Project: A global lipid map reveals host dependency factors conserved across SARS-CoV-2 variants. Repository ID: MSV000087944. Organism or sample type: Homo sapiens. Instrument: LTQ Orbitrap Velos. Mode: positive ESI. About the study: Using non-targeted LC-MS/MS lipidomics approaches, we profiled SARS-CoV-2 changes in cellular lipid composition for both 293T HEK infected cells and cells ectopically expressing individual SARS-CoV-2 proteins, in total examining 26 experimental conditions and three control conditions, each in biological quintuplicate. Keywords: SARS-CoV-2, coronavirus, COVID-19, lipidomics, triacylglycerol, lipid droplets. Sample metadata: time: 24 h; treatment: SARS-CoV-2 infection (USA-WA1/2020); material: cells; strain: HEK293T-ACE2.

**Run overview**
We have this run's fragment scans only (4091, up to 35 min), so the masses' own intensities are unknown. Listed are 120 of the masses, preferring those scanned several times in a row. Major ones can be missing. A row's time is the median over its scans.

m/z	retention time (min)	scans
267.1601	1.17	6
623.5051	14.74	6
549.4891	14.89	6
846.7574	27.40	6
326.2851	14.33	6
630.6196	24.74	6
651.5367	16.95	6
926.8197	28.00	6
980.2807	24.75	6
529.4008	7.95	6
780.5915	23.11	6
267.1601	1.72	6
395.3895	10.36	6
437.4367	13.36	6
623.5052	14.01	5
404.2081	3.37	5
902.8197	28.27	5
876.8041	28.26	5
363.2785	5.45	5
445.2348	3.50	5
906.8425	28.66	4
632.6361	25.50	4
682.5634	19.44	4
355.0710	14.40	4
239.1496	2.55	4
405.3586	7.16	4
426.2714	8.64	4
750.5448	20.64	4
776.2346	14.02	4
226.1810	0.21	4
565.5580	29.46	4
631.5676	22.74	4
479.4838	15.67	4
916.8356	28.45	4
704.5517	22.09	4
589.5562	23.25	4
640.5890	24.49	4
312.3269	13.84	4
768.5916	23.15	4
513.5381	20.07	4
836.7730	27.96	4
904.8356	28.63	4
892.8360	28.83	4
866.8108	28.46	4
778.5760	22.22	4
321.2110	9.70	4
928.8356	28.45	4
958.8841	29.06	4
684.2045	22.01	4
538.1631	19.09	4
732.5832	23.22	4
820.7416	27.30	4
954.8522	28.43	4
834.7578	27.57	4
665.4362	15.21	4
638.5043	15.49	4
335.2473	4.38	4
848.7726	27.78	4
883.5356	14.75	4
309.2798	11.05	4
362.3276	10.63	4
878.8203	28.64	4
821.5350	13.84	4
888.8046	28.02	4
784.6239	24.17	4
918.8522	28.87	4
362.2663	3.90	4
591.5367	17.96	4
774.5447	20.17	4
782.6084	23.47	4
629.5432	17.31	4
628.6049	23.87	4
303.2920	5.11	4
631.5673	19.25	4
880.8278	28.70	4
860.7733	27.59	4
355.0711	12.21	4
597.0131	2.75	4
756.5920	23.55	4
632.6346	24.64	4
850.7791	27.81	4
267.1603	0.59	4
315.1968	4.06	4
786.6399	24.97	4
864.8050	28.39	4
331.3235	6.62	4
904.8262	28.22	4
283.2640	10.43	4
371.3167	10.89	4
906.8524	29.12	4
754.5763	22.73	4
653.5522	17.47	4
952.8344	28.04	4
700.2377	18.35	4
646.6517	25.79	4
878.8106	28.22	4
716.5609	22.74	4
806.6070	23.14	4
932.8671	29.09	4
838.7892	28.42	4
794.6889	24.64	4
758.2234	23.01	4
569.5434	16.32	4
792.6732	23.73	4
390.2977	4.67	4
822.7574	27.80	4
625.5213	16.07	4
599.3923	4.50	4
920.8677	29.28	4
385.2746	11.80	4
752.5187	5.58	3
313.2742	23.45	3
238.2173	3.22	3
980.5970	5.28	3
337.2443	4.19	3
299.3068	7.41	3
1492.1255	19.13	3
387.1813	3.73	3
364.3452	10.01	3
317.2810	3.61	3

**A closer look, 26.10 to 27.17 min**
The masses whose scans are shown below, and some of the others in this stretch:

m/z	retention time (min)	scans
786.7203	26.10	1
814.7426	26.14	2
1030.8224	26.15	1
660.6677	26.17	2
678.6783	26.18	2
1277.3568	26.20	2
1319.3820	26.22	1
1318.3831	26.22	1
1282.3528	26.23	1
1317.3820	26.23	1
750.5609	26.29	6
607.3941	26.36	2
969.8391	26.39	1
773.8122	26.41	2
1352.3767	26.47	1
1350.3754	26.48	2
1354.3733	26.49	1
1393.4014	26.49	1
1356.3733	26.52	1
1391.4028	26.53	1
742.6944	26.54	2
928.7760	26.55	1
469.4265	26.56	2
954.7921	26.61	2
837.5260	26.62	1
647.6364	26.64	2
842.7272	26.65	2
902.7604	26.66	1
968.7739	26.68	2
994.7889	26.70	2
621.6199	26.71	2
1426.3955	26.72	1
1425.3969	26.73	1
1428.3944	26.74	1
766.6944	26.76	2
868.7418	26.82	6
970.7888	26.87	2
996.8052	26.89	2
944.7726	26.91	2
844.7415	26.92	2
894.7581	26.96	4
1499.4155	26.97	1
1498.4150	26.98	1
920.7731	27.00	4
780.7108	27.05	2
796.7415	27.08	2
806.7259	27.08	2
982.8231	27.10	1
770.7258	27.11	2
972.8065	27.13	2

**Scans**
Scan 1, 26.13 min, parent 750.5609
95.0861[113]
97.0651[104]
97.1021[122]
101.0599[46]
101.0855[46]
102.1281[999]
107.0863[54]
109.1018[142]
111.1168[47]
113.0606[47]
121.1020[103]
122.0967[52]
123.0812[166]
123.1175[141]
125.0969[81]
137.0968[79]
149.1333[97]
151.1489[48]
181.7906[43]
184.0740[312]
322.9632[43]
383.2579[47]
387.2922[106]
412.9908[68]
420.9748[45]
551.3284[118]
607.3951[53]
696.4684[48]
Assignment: Fragments with one fitting formula: 149.1333 C11H17+, 137.0968 C9H13O+, 125.0969 C8H13O+, 123.1175 C9H15+, 123.0812 C8H11O+, 122.0967 C8H12N+, 121.1020 C9H13+, 109.1018 C8H13+, 107.0863 C8H11+, 102.1281 C6H16N+, 97.1021 C7H13+, 97.0651 C6H9O+, 95.0861 C7H11+. No confident formula. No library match.

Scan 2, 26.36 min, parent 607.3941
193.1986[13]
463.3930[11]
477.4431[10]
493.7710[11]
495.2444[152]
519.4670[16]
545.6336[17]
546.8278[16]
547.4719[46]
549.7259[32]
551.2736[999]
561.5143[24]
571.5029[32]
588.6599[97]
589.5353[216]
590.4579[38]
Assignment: Ion formula probably C38H56O4P+. A better scan would help confirm this. Some main peaks are unassigned, so the spectrum may be mixed.

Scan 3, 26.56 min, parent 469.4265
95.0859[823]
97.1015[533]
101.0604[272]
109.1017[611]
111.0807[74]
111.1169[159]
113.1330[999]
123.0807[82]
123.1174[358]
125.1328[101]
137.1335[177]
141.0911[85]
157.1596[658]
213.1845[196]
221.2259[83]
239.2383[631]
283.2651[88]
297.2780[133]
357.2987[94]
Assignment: Ion formula probably C29H57O4+. (p = 0.72).
Peak formulas, by exact mass:
- m/z 95.0859 C7H11+
- m/z 97.1015 C7H13+
- m/z 101.0604 C5H9O2+
- m/z 109.1017 C8H13+
- m/z 111.0807 C7H11O+
- m/z 111.1169 C8H15+
- m/z 113.1330 C8H17+
- m/z 123.0807 C8H11O+
- m/z 123.1174 C9H15+
- m/z 125.1328 C9H17+
- m/z 137.1335 C10H17+
- m/z 141.0911 C8H13O2+
- m/z 157.1596 C10H21O+
- m/z 239.2383 C16H31O+
- m/z 283.2651 C18H35O2+

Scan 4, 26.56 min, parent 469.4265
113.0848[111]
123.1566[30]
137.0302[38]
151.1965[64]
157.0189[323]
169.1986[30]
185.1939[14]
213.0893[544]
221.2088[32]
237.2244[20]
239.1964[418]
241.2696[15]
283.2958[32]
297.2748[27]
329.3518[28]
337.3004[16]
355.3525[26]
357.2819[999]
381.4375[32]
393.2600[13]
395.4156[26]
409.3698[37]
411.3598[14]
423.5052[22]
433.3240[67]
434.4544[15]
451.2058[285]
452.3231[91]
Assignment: Ion formula probably C29H57O4+. A better scan would help confirm this. Some main peaks are unassigned, so the spectrum may be mixed.

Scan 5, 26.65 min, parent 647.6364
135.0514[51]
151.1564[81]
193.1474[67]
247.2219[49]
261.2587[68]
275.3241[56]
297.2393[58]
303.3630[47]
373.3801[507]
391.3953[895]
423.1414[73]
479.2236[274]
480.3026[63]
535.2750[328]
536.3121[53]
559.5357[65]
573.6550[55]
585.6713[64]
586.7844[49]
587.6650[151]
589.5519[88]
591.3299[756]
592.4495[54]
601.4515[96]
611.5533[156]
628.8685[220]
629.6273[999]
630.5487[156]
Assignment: Ion formula probably C43H83O3+.

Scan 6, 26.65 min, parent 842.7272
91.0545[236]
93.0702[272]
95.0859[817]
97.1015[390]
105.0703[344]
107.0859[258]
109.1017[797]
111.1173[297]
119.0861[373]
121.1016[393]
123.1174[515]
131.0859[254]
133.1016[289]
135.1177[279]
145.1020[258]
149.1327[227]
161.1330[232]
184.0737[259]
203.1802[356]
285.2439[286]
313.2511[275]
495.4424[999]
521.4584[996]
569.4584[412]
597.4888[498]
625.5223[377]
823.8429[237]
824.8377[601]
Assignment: Level 3: TG 50:5 | C53H92O6 | [M+NH4]+. Only the total of carbons and double bonds is known.
Peak formulas, by exact mass:
- m/z 91.0545 C7H7+
- m/z 93.0702 C7H9+
- m/z 95.0859 C7H11+
- m/z 97.1015 C7H13+
- m/z 105.0703 C8H9+
- m/z 107.0859 C8H11+
- m/z 109.1017 C8H13+
- m/z 111.1173 C8H15+
- m/z 119.0861 C9H11+
- m/z 121.1016 C9H13+
- m/z 123.1174 C9H15+
- m/z 131.0859 C10H11+
- m/z 133.1016 C10H13+
- m/z 135.1177 C10H15+
- m/z 145.1020 C11H13+
- m/z 149.1327 C11H17+
- m/z 161.1330 C12H17+
- m/z 203.1802 C15H23+
- m/z 285.2439 C17H33O3+
- m/z 495.4424 C31H59O4+
- m/z 521.4584 C33H61O4+
- m/z 569.4584 C37H61O4+
- m/z 597.4888 C39H65O4+
- m/z 625.5223 C41H69O4+

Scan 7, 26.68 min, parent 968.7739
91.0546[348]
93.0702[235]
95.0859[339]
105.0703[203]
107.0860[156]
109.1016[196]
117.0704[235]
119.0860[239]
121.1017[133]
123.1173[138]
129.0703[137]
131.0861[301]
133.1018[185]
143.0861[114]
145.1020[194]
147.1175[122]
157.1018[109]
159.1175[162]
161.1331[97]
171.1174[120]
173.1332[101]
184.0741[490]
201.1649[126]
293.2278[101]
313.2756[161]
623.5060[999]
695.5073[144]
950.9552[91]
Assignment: triacylglycerol; TG 60:12; C63H98O6; [M+NH4]+.
Peak formulas, by exact mass:
- m/z 91.0546 C7H7+
- m/z 93.0702 C7H9+
- m/z 95.0859 C7H11+
- m/z 105.0703 C8H9+
- m/z 107.0860 C8H11+
- m/z 109.1016 C8H13+
- m/z 117.0704 C9H9+
- m/z 119.0860 C9H11+
- m/z 121.1017 C9H13+
- m/z 123.1173 C9H15+
- m/z 129.0703 C10H9+
- m/z 131.0861 C10H11+
- m/z 133.1018 C10H13+
- m/z 143.0861 C11H11+
- m/z 145.1020 C11H13+
- m/z 147.1175 C11H15+
- m/z 157.1018 C12H13+
- m/z 159.1175 C12H15+
- m/z 161.1331 C12H17+
- m/z 171.1174 C13H15+
- m/z 173.1332 C13H17+
- m/z 201.1649 C15H21+
- m/z 293.2278 C22H29+
- m/z 313.2756 C19H37O3+
- m/z 623.5060 C41H67O4+
- m/z 695.5073 C47H67O4+

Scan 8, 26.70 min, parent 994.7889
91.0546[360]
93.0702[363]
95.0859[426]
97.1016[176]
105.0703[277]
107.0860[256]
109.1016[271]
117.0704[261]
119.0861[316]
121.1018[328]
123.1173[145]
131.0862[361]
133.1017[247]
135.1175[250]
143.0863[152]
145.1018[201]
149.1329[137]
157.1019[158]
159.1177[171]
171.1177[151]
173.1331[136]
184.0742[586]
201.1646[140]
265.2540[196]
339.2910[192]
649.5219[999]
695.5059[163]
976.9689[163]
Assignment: Lipid: TG 62:13 (C65H100O6, [M+NH4]+).
Peak formulas, by exact mass:
- m/z 91.0546 C7H7+
- m/z 93.0702 C7H9+
- m/z 95.0859 C7H11+
- m/z 97.1016 C7H13+
- m/z 105.0703 C8H9+
- m/z 107.0860 C8H11+
- m/z 109.1016 C8H13+
- m/z 117.0704 C9H9+
- m/z 119.0861 C9H11+
- m/z 121.1018 C9H13+
- m/z 123.1173 C9H15+
- m/z 131.0862 C10H11+
- m/z 133.1017 C10H13+
- m/z 135.1175 C10H15+
- m/z 143.0863 C11H11+
- m/z 145.1018 C11H13+
- m/z 149.1329 C11H17+
- m/z 157.1019 C12H13+
- m/z 159.1177 C12H15+
- m/z 171.1177 C13H15+
- m/z 173.1331 C13H17+
- m/z 201.1646 C15H21+
- m/z 265.2540 C18H33O+
- m/z 339.2910 C21H39O3+
- m/z 649.5219 C43H69O4+
- m/z 695.5059 C47H67O4+

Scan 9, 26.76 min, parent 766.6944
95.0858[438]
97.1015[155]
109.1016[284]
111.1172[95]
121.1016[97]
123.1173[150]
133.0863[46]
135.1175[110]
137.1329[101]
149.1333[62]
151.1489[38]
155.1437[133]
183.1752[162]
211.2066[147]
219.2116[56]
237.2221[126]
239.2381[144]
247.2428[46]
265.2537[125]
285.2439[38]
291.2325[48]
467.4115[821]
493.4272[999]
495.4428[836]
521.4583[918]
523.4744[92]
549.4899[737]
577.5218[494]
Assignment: triacylglycerol; TG 44:1; C47H88O6; [M+NH4]+. Sum composition; the individual chains are not resolved.
Peak formulas, by exact mass:
- m/z 95.0858 C7H11+
- m/z 97.1015 C7H13+
- m/z 109.1016 C8H13+
- m/z 111.1172 C8H15+
- m/z 121.1016 C9H13+
- m/z 123.1173 C9H15+
- m/z 135.1175 C10H15+
- m/z 137.1329 C10H17+
- m/z 149.1333 C11H17+
- m/z 155.1437 C10H19O+
- m/z 183.1752 C12H23O+
- m/z 211.2066 C14H27O+
- m/z 219.2116 C16H27+
- m/z 237.2221 C16H29O+
- m/z 239.2381 C16H31O+
- m/z 247.2428 C18H31+
- m/z 265.2537 C18H33O+
- m/z 291.2325 C19H31O2+
- m/z 467.4115 C29H55O4+
- m/z 493.4272 C31H57O4+
- m/z 495.4428 C31H59O4+
- m/z 521.4583 C33H61O4+
- m/z 523.4744 C33H63O4+
- m/z 549.4899 C35H65O4+
- m/z 577.5218 C37H69O4+

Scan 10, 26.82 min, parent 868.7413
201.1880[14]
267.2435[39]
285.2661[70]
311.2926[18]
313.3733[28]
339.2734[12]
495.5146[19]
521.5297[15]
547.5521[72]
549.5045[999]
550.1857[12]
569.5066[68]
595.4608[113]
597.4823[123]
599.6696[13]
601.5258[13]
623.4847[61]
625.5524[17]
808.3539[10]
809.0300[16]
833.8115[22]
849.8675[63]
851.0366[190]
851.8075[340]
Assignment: Ion formula probably C55H98NO6+.
Peak formulas, by exact mass:
- m/z 549.5045 C39H65O+
- m/z 595.4608 C38H61NO4+•

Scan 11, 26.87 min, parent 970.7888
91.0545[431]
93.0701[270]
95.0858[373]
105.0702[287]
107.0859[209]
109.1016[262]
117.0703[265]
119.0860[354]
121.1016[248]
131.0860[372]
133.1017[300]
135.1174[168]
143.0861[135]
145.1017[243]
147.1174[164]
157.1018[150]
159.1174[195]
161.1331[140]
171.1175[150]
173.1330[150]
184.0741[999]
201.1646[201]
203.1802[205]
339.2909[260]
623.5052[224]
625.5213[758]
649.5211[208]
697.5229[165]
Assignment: triacylglycerol; TG 60:11; C63H100O6; [M+NH4]+.
Peak formulas, by exact mass:
- m/z 91.0545 C7H7+
- m/z 93.0701 C7H9+
- m/z 95.0858 C7H11+
- m/z 105.0702 C8H9+
- m/z 107.0859 C8H11+
- m/z 109.1016 C8H13+
- m/z 117.0703 C9H9+
- m/z 119.0860 C9H11+
- m/z 121.1016 C9H13+
- m/z 131.0860 C10H11+
- m/z 133.1017 C10H13+
- m/z 135.1174 C10H15+
- m/z 143.0861 C11H11+
- m/z 145.1017 C11H13+
- m/z 147.1174 C11H15+
- m/z 157.1018 C12H13+
- m/z 159.1174 C12H15+
- m/z 161.1331 C12H17+
- m/z 171.1175 C13H15+
- m/z 173.1330 C13H17+
- m/z 201.1646 C15H21+
- m/z 203.1802 C15H23+
- m/z 339.2909 C21H39O3+
- m/z 623.5052 C41H67O4+
- m/z 625.5213 C41H69O4+
- m/z 649.5211 C43H69O4+
- m/z 697.5229 C47H69O4+

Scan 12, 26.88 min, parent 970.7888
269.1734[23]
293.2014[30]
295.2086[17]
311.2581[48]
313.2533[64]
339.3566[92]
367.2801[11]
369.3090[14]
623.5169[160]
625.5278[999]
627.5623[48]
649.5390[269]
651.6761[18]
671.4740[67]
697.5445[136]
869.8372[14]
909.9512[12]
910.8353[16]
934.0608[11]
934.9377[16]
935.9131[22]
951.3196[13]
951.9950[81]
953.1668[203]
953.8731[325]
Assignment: The ion is C63H104NO6+. (p = 0.95).
Peak formulas, by exact mass:
- m/z 311.2581 C19H35O3+
- m/z 313.2533 C22H33O+
- m/z 623.5169 C37H69NO6+•
- m/z 649.5390 C47H69O+
- m/z 697.5445 C44H73O6+

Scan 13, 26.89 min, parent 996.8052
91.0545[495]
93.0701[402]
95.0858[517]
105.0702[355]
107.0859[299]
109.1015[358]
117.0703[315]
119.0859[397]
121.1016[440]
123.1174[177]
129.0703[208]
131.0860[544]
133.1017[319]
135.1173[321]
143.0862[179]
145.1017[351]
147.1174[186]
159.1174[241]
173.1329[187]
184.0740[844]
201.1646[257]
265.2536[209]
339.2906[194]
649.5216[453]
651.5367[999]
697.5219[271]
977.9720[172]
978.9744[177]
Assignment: [M+NH4]+ of TG 62:12, C65H102O6 (rule-based lipid annotation).
Peak formulas, by exact mass:
- m/z 91.0545 C7H7+
- m/z 93.0701 C7H9+
- m/z 95.0858 C7H11+
- m/z 105.0702 C8H9+
- m/z 107.0859 C8H11+
- m/z 109.1015 C8H13+
- m/z 117.0703 C9H9+
- m/z 119.0859 C9H11+
- m/z 121.1016 C9H13+
- m/z 123.1174 C9H15+
- m/z 129.0703 C10H9+
- m/z 131.0860 C10H11+
- m/z 133.1017 C10H13+
- m/z 135.1173 C10H15+
- m/z 143.0862 C11H11+
- m/z 145.1017 C11H13+
- m/z 147.1174 C11H15+
- m/z 159.1174 C12H15+
- m/z 173.1329 C13H17+
- m/z 201.1646 C15H21+
- m/z 265.2536 C18H33O+
- m/z 339.2906 C21H39O3+
- m/z 649.5216 C43H69O4+
- m/z 651.5367 C43H71O4+
- m/z 697.5219 C47H69O4+

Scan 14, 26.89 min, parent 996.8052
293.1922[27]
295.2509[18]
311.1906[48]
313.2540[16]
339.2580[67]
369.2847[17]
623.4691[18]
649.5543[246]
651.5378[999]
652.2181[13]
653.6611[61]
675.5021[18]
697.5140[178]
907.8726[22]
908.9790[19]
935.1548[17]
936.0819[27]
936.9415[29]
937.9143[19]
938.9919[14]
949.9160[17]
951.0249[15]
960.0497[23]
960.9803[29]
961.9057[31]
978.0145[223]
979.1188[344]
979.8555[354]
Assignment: Ion formula probably C65H106NO6+.

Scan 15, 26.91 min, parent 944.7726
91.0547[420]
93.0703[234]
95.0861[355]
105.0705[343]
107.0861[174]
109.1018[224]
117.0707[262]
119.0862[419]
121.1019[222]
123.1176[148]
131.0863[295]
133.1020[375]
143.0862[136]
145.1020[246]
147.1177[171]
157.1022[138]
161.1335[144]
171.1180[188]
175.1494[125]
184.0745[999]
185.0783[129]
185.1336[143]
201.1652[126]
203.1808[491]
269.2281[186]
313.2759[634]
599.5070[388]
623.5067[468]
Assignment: Level 3: TG 58:10 | C61H98O6 | [M+NH4]+. Only the total of carbons and double bonds is known.
Peak formulas, by exact mass:
- m/z 91.0547 C7H7+
- m/z 93.0703 C7H9+
- m/z 95.0861 C7H11+
- m/z 105.0705 C8H9+
- m/z 107.0861 C8H11+
- m/z 109.1018 C8H13+
- m/z 117.0707 C9H9+
- m/z 119.0862 C9H11+
- m/z 121.1019 C9H13+
- m/z 123.1176 C9H15+
- m/z 131.0863 C10H11+
- m/z 133.1020 C10H13+
- m/z 143.0862 C11H11+
- m/z 145.1020 C11H13+
- m/z 147.1177 C11H15+
- m/z 157.1022 C12H13+
- m/z 161.1335 C12H17+
- m/z 171.1180 C13H15+
- m/z 175.1494 C13H19+
- m/z 185.1336 C14H17+
- m/z 201.1652 C15H21+
- m/z 203.1808 C15H23+
- m/z 269.2281 C20H29+
- m/z 313.2759 C19H37O3+
- m/z 599.5070 C39H67O4+
- m/z 623.5067 C41H67O4+

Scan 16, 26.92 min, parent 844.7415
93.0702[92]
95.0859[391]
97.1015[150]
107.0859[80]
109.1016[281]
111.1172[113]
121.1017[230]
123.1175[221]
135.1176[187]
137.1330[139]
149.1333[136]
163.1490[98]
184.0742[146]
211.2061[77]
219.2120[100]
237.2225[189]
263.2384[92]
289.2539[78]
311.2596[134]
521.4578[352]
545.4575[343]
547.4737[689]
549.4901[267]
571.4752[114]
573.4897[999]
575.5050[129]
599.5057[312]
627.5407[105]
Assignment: triacylglycerol; TG 50:4; C53H94O6; [M+NH4]+.
Peak formulas, by exact mass:
- m/z 93.0702 C7H9+
- m/z 95.0859 C7H11+
- m/z 97.1015 C7H13+
- m/z 107.0859 C8H11+
- m/z 109.1016 C8H13+
- m/z 111.1172 C8H15+
- m/z 121.1017 C9H13+
- m/z 123.1175 C9H15+
- m/z 135.1176 C10H15+
- m/z 137.1330 C10H17+
- m/z 149.1333 C11H17+
- m/z 163.1490 C12H19+
- m/z 211.2061 C14H27O+
- m/z 219.2120 C16H27+
- m/z 237.2225 C16H29O+
- m/z 263.2384 C18H31O+
- m/z 289.2539 C20H33O+
- m/z 311.2596 C19H35O3+
- m/z 521.4578 C33H61O4+
- m/z 545.4575 C35H61O4+
- m/z 547.4737 C35H63O4+
- m/z 549.4901 C35H65O4+
- m/z 571.4752 C37H63O4+
- m/z 573.4897 C37H65O4+
- m/z 575.5050 C37H67O4+
- m/z 599.5057 C39H67O4+

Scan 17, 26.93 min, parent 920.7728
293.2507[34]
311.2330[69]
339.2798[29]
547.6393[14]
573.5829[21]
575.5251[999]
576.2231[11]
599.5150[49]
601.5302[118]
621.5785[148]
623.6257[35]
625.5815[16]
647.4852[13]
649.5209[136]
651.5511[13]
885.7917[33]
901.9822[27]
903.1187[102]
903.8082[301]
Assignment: Ion formula probably C59H102NO6+.
Peak formulas, by exact mass:
- m/z 575.5251 C34H71O6+
- m/z 649.5209 C43H69O4+

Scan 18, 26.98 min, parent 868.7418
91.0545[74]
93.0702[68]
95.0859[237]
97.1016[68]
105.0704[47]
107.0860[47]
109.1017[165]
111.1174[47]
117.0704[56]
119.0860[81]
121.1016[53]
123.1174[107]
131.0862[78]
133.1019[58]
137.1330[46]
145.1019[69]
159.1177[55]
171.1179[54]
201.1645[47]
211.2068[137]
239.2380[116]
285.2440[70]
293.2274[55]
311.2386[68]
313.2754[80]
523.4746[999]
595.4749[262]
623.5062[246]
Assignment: triacylglycerol; TG 52:6; C55H94O6; [M+NH4]+. Only the total of carbons and double bonds is known.
Peak formulas, by exact mass:
- m/z 91.0545 C7H7+
- m/z 93.0702 C7H9+
- m/z 95.0859 C7H11+
- m/z 97.1016 C7H13+
- m/z 105.0704 C8H9+
- m/z 107.0860 C8H11+
- m/z 109.1017 C8H13+
- m/z 111.1174 C8H15+
- m/z 117.0704 C9H9+
- m/z 119.0860 C9H11+
- m/z 121.1016 C9H13+
- m/z 123.1174 C9H15+
- m/z 131.0862 C10H11+
- m/z 133.1019 C10H13+
- m/z 137.1330 C10H17+
- m/z 145.1019 C11H13+
- m/z 159.1177 C12H15+
- m/z 171.1179 C13H15+
- m/z 201.1645 C15H21+
- m/z 211.2068 C14H27O+
- m/z 239.2380 C16H31O+
- m/z 285.2440 C17H33O3+
- m/z 293.2274 C22H29+
- m/z 311.2386 C22H31O+
- m/z 313.2754 C19H37O3+
- m/z 523.4746 C33H63O4+
- m/z 595.4749 C39H63O4+
- m/z 623.5062 C41H67O4+

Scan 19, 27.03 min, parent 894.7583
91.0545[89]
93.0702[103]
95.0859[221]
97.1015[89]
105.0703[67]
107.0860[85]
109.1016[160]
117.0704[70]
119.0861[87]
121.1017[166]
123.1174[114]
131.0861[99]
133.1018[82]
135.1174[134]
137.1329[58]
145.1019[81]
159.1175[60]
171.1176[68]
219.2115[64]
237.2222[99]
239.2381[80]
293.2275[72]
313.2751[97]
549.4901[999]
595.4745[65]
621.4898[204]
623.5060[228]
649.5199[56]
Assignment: Lipid: TG 54:7 (C57H96O6, [M+NH4]+). Sum composition; the individual chains are not resolved.
Peak formulas, by exact mass:
- m/z 91.0545 C7H7+
- m/z 93.0702 C7H9+
- m/z 95.0859 C7H11+
- m/z 97.1015 C7H13+
- m/z 105.0703 C8H9+
- m/z 107.0860 C8H11+
- m/z 109.1016 C8H13+
- m/z 117.0704 C9H9+
- m/z 119.0861 C9H11+
- m/z 121.1017 C9H13+
- m/z 123.1174 C9H15+
- m/z 131.0861 C10H11+
- m/z 133.1018 C10H13+
- m/z 135.1174 C10H15+
- m/z 137.1329 C10H17+
- m/z 145.1019 C11H13+
- m/z 159.1175 C12H15+
- m/z 171.1176 C13H15+
- m/z 219.2115 C16H27+
- m/z 237.2222 C16H29O+
- m/z 239.2381 C16H31O+
- m/z 293.2275 C22H29+
- m/z 313.2751 C19H37O3+
- m/z 549.4901 C35H65O4+
- m/z 595.4745 C39H63O4+
- m/z 621.4898 C41H65O4+
- m/z 623.5060 C41H67O4+
- m/z 649.5199 C43H69O4+

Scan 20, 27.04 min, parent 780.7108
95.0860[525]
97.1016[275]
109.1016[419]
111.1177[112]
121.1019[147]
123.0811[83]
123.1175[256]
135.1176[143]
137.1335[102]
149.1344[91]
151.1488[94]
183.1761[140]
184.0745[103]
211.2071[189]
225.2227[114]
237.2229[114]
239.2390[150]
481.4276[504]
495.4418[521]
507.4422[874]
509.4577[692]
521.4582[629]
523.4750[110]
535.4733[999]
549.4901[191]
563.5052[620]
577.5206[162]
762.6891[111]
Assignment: Level 3: TG 45:1 | C48H90O6 | [M+NH4]+. Only the total of carbons and double bonds is known.
Peak formulas, by exact mass:
- m/z 95.0860 C7H11+
- m/z 97.1016 C7H13+
- m/z 109.1016 C8H13+
- m/z 111.1177 C8H15+
- m/z 121.1019 C9H13+
- m/z 123.0811 C8H11O+
- m/z 123.1175 C9H15+
- m/z 135.1176 C10H15+
- m/z 137.1335 C10H17+
- m/z 151.1488 C11H19+
- m/z 183.1761 C12H23O+
- m/z 211.2071 C14H27O+
- m/z 225.2227 C15H29O+
- m/z 237.2229 C16H29O+
- m/z 239.2390 C16H31O+
- m/z 481.4276 C30H57O4+
- m/z 495.4418 C31H59O4+
- m/z 507.4422 C32H59O4+
- m/z 509.4577 C32H61O4+
- m/z 521.4582 C33H61O4+
- m/z 523.4750 C33H63O4+
- m/z 535.4733 C34H63O4+
- m/z 549.4901 C35H65O4+
- m/z 563.5052 C36H67O4+
- m/z 577.5206 C37H69O4+

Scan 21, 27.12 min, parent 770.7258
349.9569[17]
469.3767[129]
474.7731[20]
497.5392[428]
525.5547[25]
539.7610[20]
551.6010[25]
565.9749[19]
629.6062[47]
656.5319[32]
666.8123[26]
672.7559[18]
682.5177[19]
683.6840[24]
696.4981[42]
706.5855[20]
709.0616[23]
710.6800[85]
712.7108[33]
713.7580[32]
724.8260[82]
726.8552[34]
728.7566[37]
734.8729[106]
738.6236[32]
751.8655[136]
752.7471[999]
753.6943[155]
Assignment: Ion formula probably C47H96NO6+. This ion alone may not settle the call.

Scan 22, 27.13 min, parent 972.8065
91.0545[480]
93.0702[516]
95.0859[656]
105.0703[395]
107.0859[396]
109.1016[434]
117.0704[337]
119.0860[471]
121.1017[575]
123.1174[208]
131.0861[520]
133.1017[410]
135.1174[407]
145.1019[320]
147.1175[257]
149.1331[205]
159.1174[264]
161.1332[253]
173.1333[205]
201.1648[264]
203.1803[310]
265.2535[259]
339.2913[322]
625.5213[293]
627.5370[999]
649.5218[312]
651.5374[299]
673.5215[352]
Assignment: triacylglycerol; TG 60:10; C63H102O6; [M+NH4]+. Only the total of carbons and double bonds is known.
Peak formulas, by exact mass:
- m/z 91.0545 C7H7+
- m/z 93.0702 C7H9+
- m/z 95.0859 C7H11+
- m/z 105.0703 C8H9+
- m/z 107.0859 C8H11+
- m/z 109.1016 C8H13+
- m/z 117.0704 C9H9+
- m/z 119.0860 C9H11+
- m/z 121.1017 C9H13+
- m/z 123.1174 C9H15+
- m/z 131.0861 C10H11+
- m/z 133.1017 C10H13+
- m/z 135.1174 C10H15+
- m/z 145.1019 C11H13+
- m/z 147.1175 C11H15+
- m/z 149.1331 C11H17+
- m/z 159.1174 C12H15+
- m/z 161.1332 C12H17+
- m/z 173.1333 C13H17+
- m/z 201.1648 C15H21+
- m/z 203.1803 C15H23+
- m/z 265.2535 C18H33O+
- m/z 339.2913 C21H39O3+
- m/z 625.5213 C41H69O4+
- m/z 627.5370 C41H71O4+
- m/z 649.5218 C43H69O4+
- m/z 651.5374 C43H71O4+
- m/z 673.5215 C45H69O4+

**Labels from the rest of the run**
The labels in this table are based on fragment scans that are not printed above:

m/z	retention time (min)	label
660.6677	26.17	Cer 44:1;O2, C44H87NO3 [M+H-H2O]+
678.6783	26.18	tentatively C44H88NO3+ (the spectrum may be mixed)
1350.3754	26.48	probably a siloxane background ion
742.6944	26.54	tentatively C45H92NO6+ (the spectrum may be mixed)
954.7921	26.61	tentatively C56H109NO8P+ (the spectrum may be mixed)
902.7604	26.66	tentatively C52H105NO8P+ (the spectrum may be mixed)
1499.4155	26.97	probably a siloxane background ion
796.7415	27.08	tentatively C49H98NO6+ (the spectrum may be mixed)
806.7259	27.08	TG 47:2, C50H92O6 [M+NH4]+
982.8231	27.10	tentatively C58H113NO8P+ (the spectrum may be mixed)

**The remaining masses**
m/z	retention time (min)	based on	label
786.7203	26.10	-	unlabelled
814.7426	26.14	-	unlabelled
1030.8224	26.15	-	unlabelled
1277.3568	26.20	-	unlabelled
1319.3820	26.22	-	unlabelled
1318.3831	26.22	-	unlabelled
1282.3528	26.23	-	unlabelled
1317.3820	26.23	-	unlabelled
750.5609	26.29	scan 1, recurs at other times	unlabelled (perhaps background, or a peak's tail)
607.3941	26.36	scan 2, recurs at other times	tentatively C38H56O4P+ (the spectrum may be mixed) (perhaps background, or a peak's tail)
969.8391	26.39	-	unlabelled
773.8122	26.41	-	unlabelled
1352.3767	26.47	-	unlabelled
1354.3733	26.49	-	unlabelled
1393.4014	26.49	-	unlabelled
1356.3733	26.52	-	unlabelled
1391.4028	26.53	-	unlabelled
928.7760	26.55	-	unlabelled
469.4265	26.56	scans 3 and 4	tentatively C29H57O4+
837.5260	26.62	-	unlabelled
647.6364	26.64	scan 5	tentatively C43H83O3+
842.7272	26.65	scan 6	TG 50:5, C53H92O6 [M+NH4]+
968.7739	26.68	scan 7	TG 60:12, C63H98O6 [M+NH4]+
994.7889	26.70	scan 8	TG 62:13, C65H100O6 [M+NH4]+
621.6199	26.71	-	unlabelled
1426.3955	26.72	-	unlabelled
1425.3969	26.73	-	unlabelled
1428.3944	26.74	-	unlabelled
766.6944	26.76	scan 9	TG 44:1, C47H88O6 [M+NH4]+
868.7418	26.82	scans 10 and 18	TG 52:6, C55H94O6 [M+NH4]+
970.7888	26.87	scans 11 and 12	TG 60:11, C63H100O6 [M+NH4]+
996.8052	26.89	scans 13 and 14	TG 62:12, C65H102O6 [M+NH4]+
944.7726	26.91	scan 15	TG 58:10, C61H98O6 [M+NH4]+
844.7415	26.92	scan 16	TG 50:4, C53H94O6 [M+NH4]+
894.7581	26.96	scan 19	TG 54:7, C57H96O6 [M+NH4]+
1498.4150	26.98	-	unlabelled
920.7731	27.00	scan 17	tentatively C59H102NO6+
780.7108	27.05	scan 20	TG 45:1, C48H90O6 [M+NH4]+
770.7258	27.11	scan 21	tentatively C47H96NO6+
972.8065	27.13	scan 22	TG 60:10, C63H102O6 [M+NH4]+